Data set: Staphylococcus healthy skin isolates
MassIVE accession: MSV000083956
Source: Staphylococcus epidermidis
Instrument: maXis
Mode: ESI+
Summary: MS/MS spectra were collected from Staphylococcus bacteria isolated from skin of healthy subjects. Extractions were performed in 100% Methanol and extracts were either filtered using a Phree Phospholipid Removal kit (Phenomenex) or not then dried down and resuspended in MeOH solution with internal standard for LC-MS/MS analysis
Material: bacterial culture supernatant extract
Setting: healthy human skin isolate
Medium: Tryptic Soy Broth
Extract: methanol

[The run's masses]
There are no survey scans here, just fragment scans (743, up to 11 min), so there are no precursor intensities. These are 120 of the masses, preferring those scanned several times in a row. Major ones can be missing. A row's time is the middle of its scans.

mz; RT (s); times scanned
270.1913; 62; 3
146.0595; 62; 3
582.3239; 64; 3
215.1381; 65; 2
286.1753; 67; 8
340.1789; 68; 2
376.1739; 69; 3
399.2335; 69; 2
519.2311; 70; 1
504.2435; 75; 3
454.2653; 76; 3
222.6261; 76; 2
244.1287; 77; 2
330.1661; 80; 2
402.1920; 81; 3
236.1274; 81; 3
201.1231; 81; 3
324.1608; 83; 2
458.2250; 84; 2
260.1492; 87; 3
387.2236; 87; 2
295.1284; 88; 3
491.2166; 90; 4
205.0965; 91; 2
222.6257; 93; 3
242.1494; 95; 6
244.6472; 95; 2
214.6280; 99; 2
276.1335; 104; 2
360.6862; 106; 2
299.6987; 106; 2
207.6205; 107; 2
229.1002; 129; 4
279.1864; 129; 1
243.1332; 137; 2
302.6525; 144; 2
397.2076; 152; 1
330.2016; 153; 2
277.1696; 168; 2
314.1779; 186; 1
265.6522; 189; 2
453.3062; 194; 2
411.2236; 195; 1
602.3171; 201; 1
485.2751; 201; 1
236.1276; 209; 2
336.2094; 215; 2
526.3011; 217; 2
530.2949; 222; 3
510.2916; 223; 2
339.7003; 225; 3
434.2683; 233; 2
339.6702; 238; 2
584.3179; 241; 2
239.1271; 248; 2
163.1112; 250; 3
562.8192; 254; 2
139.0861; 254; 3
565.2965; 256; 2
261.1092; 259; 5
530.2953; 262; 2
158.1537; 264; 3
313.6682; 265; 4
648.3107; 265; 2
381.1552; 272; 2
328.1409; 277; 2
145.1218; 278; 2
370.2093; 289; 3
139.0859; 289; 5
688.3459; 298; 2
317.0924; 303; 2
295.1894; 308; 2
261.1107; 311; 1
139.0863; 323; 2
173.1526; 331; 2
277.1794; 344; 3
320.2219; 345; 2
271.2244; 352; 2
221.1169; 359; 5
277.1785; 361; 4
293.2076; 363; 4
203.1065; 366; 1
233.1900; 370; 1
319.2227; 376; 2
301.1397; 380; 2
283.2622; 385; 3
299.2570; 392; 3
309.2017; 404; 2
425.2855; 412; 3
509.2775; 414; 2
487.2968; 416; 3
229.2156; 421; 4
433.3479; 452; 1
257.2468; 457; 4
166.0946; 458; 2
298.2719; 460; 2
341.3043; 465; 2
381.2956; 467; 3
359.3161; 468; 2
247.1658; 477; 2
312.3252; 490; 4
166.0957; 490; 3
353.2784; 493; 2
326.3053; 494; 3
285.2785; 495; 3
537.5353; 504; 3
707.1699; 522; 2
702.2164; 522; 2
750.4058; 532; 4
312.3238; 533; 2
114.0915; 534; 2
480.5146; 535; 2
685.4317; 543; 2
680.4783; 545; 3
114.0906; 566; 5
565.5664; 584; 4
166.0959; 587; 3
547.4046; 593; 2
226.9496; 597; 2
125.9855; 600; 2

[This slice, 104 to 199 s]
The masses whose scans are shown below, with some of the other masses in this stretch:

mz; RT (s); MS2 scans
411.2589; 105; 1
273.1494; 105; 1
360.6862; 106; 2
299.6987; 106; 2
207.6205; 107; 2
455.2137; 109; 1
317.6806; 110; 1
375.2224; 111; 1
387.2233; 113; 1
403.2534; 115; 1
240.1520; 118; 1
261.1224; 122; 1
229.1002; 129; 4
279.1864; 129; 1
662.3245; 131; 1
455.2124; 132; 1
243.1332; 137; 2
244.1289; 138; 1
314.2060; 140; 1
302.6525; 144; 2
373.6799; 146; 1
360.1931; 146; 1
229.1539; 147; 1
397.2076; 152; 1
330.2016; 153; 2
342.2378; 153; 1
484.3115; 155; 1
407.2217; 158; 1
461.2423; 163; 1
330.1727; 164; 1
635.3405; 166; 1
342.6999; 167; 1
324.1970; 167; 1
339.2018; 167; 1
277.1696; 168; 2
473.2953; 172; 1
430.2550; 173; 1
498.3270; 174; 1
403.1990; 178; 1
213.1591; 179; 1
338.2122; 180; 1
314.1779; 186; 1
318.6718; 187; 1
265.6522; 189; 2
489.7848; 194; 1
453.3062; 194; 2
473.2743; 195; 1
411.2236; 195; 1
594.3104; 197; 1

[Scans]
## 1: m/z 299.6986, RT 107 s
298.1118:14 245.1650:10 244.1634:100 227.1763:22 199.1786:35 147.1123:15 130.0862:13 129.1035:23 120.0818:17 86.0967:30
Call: Low-mass fragments fit 86.0967 C5H12N+. Commonly read as 86.0967 (leucine or isoleucine immonium), though other structures fit.

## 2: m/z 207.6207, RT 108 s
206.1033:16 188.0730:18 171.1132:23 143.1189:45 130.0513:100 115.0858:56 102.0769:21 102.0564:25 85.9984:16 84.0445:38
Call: Unassigned.

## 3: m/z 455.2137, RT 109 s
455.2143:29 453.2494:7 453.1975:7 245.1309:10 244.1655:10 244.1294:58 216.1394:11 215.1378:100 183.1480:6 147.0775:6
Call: Likely formula C20H30N4O8 ([M+H]+, ion C20H31N4O8+). A better scan would help confirm this. Confidence 0.85.
Fragment ions: 455.2143: precursor; 244.1655: C11H22N3O3+; 244.1294: C10H18N3O4+; 215.1378: C10H19N2O3+; 183.1480: C10H19N2O+; 147.0775: C5H11N2O3+
Candidates for C20H30N4O8 [M+H]+, with the chance of each: CC(C)C(NC(=O)C1CCCN1C(=O)C(CCC(=O)O)NC(=O)C1CCC(=O)N1)C(=O)O (in silico), p=13%; none of these, p=87%

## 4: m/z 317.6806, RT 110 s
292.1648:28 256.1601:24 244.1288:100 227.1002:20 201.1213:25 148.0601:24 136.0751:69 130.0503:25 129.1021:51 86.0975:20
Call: Low-mass fragments fit 86.0975 C5H12N+. Commonly read as 86.0975 (leucine or isoleucine immonium), though other structures fit.

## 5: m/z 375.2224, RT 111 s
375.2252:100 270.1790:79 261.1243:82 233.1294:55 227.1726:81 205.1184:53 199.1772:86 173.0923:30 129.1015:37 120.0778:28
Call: Likely formula C16H30N4O6 ([M+H]+, ion C16H31N4O6+). Confidence 0.89.
Fragment ions: 375.2252: precursor; 270.1790: C13H24N3O3+; 261.1243: C14H17N2O3+; 233.1294: C13H17N2O2+; 227.1726: C12H23N2O2+; 205.1184: C8H17N2O4+; 173.0923: C7H13N2O3+; 129.1015: C6H13N2O+

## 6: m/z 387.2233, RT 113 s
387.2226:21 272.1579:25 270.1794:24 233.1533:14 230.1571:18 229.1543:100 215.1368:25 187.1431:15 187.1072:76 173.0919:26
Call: Likely formula C17H30N4O6 ([M+H]+, ion C17H31N4O6+). Confidence 0.84.
Fragment ions: 387.2226: precursor; 272.1579: C12H22N3O4+; 270.1794: C13H24N3O3+; 233.1533: C15H21O2+; 229.1543: C11H21N2O3+; 215.1368: C10H19N2O3+; 187.1431: C9H19N2O2+; 187.1072: C8H15N2O3+; 173.0919: C7H13N2O3+

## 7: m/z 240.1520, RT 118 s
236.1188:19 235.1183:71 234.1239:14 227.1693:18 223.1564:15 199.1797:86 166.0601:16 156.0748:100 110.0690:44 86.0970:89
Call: Low-mass fragments fit 86.0970 C5H12N+. Commonly read as 86.0970 (leucine or isoleucine immonium), though other structures fit.

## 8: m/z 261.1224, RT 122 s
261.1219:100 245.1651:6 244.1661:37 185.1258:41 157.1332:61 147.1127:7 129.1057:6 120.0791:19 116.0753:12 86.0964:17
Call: Composition C14H17N2O3+; not identified further. A better scan would help confirm this.

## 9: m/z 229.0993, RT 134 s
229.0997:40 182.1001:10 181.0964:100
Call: [M+H]+ of C10H16N2O2S; a weak lead is cyclo(methionylpropyl), CSCCC1NC(=O)C2CCCN2C1=O or something close to it. Confidence 0.58.
Fragment ions: 229.0997: precursor; 181.0964: C9H13N2O2+ (loss of CH4S)

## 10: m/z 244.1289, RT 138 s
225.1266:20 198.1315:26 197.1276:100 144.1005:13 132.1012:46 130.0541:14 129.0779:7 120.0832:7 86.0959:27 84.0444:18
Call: Composition C10H18N3O4+; not identified further.

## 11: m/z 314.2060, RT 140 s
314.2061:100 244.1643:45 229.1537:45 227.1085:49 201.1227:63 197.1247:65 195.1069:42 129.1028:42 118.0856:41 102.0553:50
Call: Best ion formula, uncertain: C15H28N3O4+. A better scan would help confirm this.

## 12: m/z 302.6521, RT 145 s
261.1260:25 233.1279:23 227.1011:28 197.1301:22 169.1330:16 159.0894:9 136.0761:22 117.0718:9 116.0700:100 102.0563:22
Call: Low-mass fragments fit 102.0563 C4H8NO2+.

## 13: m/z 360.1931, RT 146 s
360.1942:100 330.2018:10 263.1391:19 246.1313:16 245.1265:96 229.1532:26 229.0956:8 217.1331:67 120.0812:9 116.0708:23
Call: [M+H]+ of C19H25N3O4; probably Pro-Phe-Pro, O=C(NC(Cc1ccccc1)C(=O)N1CCCC1C(=O)O)C1CCCN1 or a near isomer. Confidence 0.71. Class: Polypeptides.
Fragment ions: 360.1942: precursor; 263.1391: C14H19N2O3+ (loss of C5H7NO); 245.1265: C14H17N2O2+; 229.1532: C11H21N2O3+; 229.0956: C13H13N2O2+; 217.1331: C13H17N2O+; 120.0812: C8H10N+; 116.0708: C5H10NO2+

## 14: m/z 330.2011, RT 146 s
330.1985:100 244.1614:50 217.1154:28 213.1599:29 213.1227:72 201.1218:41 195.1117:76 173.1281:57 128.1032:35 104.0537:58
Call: Best ion formula, uncertain: C15H28N3O5+. A better scan would help confirm this. Confidence 0.75.
Fragment ions: 330.1985: precursor; 217.1154: C9H17N2O4+; 213.1599: C11H21N2O2+; 213.1227: C10H17N2O3+; 201.1218: C9H17N2O3+; 195.1117: C10H15N2O2+; 173.1281: C8H17N2O2+

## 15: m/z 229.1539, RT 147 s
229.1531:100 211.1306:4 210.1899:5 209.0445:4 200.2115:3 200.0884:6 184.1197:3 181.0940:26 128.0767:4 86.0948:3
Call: Best ion formula, uncertain: C11H21N2O3+. Another ion of the same compound would help confirm this.

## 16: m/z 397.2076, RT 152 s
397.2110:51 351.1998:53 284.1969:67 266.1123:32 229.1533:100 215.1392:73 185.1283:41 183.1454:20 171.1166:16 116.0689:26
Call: Likely formula C18H28N4O6 ([M+H]+, ion C18H29N4O6+). Confidence 0.84.
Fragment ions: 397.2110: precursor; 351.1998: C17H27N4O4+ (loss of CH2O2); 284.1969: C14H26N3O3+; 266.1123: C12H16N3O4+; 229.1533: C11H21N2O3+; 215.1392: C10H19N2O3+; 185.1283: C9H17N2O2+; 171.1166: C13H15+
Candidates for C18H28N4O6 [M+H]+, with the chance of each: CCC(C)C(NC(=O)C1CCCN1C(=O)CNC(=O)C1CCC(=O)N1)C(=O)O (in silico), p=6%; CC(C)CC(NC(=O)C1CCCN1C(=O)CNC(=O)C1CCC(=O)N1)C(=O)O (in silico), p=4%; none of these, p=90%

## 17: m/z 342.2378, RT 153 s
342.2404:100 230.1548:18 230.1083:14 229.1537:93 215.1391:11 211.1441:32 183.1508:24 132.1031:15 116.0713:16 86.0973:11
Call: [M+H]+ of C17H31N3O4; probably diprotin A, CCC(C)C(N)C(=O)N1CCCC1C(=O)NC(C(=O)O)C(C)CC or a near isomer. Confidence 0.74.
Fragment ions: 342.2404: precursor; 229.1537: C11H21N2O3+; 215.1391: C10H19N2O3+; 211.1441: C11H19N2O2+; 183.1508: C10H19N2O+; 132.1031: C6H14NO2+; 116.0713: C5H10NO2+; 86.0973: C5H12N+
Candidates for C17H31N3O4 [M+H]+, with the chance of each: diprotin A, CCC(C)C(N)C(=O)N1CCCC1C(=O)NC(C(=O)O)C(C)CC, p=22%; none of these, p=78%

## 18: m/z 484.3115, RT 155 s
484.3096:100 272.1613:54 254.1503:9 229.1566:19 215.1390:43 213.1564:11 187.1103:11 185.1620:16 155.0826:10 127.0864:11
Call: Best ion formula, uncertain: C23H42N5O6+. Confidence 0.59.
Fragment ions: 484.3096: precursor; 272.1613: C12H22N3O4+; 254.1503: C12H20N3O3+; 215.1390: C10H19N2O3+; 187.1103: C13H15O+; 155.0826: C7H11N2O2+; 127.0864: C6H11N2O+
Candidates for C23H41N5O6 [M+H]+, with the chance of each: CCC(C)C(N)C(=O)NC(C(=O)NCC(=O)N1CCCC1C(=O)NC(C(=O)O)C(C)C)C(C)C (in silico), p=11%; CC(C)CC(NC(=O)C(N)C(C)C)C(=O)NCC(=O)N1CCCC1C(=O)NC(C(=O)O)C(C)C, p=9%; none of these, p=80%

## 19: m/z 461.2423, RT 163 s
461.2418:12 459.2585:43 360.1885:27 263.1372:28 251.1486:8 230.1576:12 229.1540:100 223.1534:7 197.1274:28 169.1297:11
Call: Likely formula C20H36N4O6S ([M+H]+, ion C20H37N4O6S+). A better scan would help confirm this. Confidence 0.75.
Fragment ions: 461.2418: precursor; 360.1885: C19H26N3O4+; 229.1540: C11H21N2O3+; 197.1274: C10H17N2O2+
Candidates for C20H36N4O6S [M+H]+, with the chance of each: CCC(C)C(NC(=O)C1CCCN1C(=O)C(CCSC)NC(=O)C(N)C(C)O)C(=O)O (in silico), p=8%; CSCCC(NC(=O)C(N)C(C)O)C(=O)N1CCCC1C(=O)NC(CC(C)C)C(=O)O (in silico), p=4%; none of these, p=88%

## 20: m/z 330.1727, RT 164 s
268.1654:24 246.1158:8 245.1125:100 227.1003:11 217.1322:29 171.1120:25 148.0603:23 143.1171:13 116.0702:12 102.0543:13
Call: Low-mass fragments fit 116.0702 C5H10NO2+, 102.0543 C4H8NO2+.

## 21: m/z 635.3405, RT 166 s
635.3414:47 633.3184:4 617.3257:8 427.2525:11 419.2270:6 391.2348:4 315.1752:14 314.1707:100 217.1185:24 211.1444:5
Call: Likely formula C30H46N6O9 ([M+H]+, ion C30H47N6O9+). Confidence 0.90.
Fragment ions: 635.3414: precursor; 617.3257: C30H45N6O8+ (loss of H2O); 314.1707: C14H24N3O5+; 211.1444: C11H19N2O2+
Candidates for C30H46N6O9 [M+H]+, with the chance of each: CC(C)CC(NC(=O)C1CCCN1C(=O)C1CCC(=O)N1)C(=O)N1CCCC1C(=O)N1CCCC1C(=O)NC(C(=O)O)C(C)O (in silico), p=13%; CCC(C)C(NC(=O)C1CCCN1C(=O)C1CCC(=O)N1)C(=O)N1CCCC1C(=O)N1CCCC1C(=O)NC(C(=O)O)C(C)O (in silico), p=3%; none of these, p=84%

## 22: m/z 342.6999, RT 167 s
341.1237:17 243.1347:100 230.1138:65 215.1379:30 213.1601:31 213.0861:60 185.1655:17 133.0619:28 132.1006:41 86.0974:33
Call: Low-mass fragments fit 86.0974 C5H12N+. Commonly read as 86.0974 (leucine or isoleucine immonium), though other structures fit.

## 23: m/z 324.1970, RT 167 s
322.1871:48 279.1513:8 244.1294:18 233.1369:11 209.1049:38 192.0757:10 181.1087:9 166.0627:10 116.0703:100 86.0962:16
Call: Losses from the precursor: C3H9NO2 to 233.1369. Low-mass fragments fit 116.0703 C5H10NO2+, 86.0962 C5H12N+. Commonly read as 86.0962 (leucine or isoleucine immonium), though other structures fit.

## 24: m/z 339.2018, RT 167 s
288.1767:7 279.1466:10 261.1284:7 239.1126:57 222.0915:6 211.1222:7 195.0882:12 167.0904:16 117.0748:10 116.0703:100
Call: Best ion formula, uncertain: C16H27N4O4+. Confidence 0.77.
Fragment ions: 279.1466: C13H19N4O3+ (loss of C3H8O); 239.1126: C10H15N4O3+; 211.1222: C14H15N2+; 195.0882: C8H11N4O2+; 116.0703: C5H10NO2+

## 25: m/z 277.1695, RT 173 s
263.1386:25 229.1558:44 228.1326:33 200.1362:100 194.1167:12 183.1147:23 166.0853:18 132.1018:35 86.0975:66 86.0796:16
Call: Low-mass fragments fit 86.0975 C5H12N+. Commonly read as 86.0975 (leucine or isoleucine immonium), though other structures fit.

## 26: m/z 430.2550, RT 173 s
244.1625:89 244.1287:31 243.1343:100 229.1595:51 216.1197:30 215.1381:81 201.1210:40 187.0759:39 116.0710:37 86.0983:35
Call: Low-mass fragments fit 116.0710 C5H10NO2+.

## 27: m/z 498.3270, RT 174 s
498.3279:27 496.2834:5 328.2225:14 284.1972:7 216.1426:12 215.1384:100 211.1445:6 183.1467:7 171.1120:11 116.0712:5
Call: Likely formula C24H43N5O6 ([M+H]+, ion C24H44N5O6+). Confidence 0.84.
Fragment ions: 498.3279: precursor; 284.1972: C14H26N3O3+; 215.1384: C10H19N2O3+; 211.1445: C11H19N2O2+; 171.1120: C8H15N2O2+; 116.0712: C5H10NO2+

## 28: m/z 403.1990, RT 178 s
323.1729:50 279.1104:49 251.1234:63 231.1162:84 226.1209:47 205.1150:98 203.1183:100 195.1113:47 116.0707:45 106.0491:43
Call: Low-mass fragments fit 116.0707 C5H10NO2+, 106.0491 C3H8NO3+.

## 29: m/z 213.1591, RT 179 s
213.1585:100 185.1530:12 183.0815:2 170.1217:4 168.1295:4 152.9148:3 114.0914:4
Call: Best ion formula, uncertain: C11H21N2O2+.

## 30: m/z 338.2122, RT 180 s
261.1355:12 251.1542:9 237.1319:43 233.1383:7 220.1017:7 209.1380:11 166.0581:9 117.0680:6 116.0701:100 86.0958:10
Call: Low-mass fragments fit 116.0701 C5H10NO2+, 86.0958 C5H12N+.

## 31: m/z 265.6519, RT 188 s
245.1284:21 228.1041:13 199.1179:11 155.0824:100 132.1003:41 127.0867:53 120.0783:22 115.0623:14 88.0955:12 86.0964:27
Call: No annotation.

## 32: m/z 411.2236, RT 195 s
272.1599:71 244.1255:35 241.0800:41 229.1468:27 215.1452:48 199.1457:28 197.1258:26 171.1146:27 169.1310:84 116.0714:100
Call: Low-mass fragments fit 116.0714 C5H10NO2+.

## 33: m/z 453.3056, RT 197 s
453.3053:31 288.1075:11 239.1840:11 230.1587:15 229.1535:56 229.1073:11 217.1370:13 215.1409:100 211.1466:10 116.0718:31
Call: Best ion formula, uncertain: C23H41N4O5+. A better scan would help confirm this. Confidence 0.77.
Fragment ions: 453.3053: precursor; 239.1840: C12H23N4O+; 229.1535: C11H21N2O3+; 211.1466: C16H19+; 116.0718: C5H10NO2+

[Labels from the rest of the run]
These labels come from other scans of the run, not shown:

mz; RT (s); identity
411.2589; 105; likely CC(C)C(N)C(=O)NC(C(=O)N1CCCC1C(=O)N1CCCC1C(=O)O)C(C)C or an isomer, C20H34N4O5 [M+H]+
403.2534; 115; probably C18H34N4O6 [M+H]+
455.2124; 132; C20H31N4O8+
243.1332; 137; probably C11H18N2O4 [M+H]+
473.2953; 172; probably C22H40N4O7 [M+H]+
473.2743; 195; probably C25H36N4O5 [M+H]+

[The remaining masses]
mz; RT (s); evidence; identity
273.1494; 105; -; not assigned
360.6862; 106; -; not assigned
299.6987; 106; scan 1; not assigned
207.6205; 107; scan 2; not assigned
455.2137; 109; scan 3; probably C20H30N4O8 [M+H]+
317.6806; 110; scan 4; not assigned
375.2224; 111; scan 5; probably C16H30N4O6 [M+H]+
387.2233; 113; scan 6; probably C17H30N4O6 [M+H]+
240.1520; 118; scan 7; not assigned
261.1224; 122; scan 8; probably C14H17N2O3+
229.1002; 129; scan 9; tentatively cyclo(methionylpropyl) or an isomer, C10H16N2O2S [M+H]+
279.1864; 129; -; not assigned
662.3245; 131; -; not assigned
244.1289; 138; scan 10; probably C10H18N3O4+
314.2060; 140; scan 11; tentatively C15H28N3O4+
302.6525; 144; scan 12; not assigned
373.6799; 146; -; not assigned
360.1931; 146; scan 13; likely Pro-Phe-Pro or an isomer, C19H25N3O4 [M+H]+
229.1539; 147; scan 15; tentatively C11H21N2O3+
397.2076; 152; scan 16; probably C18H28N4O6 [M+H]+
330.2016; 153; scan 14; tentatively C15H28N3O5+
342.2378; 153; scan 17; likely diprotin A or an isomer, C17H31N3O4 [M+H]+
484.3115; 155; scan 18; tentatively C23H42N5O6+
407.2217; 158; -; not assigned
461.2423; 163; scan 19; probably C20H36N4O6S [M+H]+
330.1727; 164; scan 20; not assigned
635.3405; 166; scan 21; probably C30H46N6O9 [M+H]+
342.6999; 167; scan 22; not assigned
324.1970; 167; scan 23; not assigned
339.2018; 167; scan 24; tentatively C16H27N4O4+
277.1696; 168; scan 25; not assigned
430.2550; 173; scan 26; not assigned
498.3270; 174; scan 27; probably C24H43N5O6 [M+H]+
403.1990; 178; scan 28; not assigned
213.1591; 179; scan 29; tentatively C11H21N2O2+
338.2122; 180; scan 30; not assigned
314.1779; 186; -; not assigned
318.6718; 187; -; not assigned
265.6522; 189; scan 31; not assigned
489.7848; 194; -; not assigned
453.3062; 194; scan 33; tentatively C23H41N4O5+
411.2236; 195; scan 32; not assigned
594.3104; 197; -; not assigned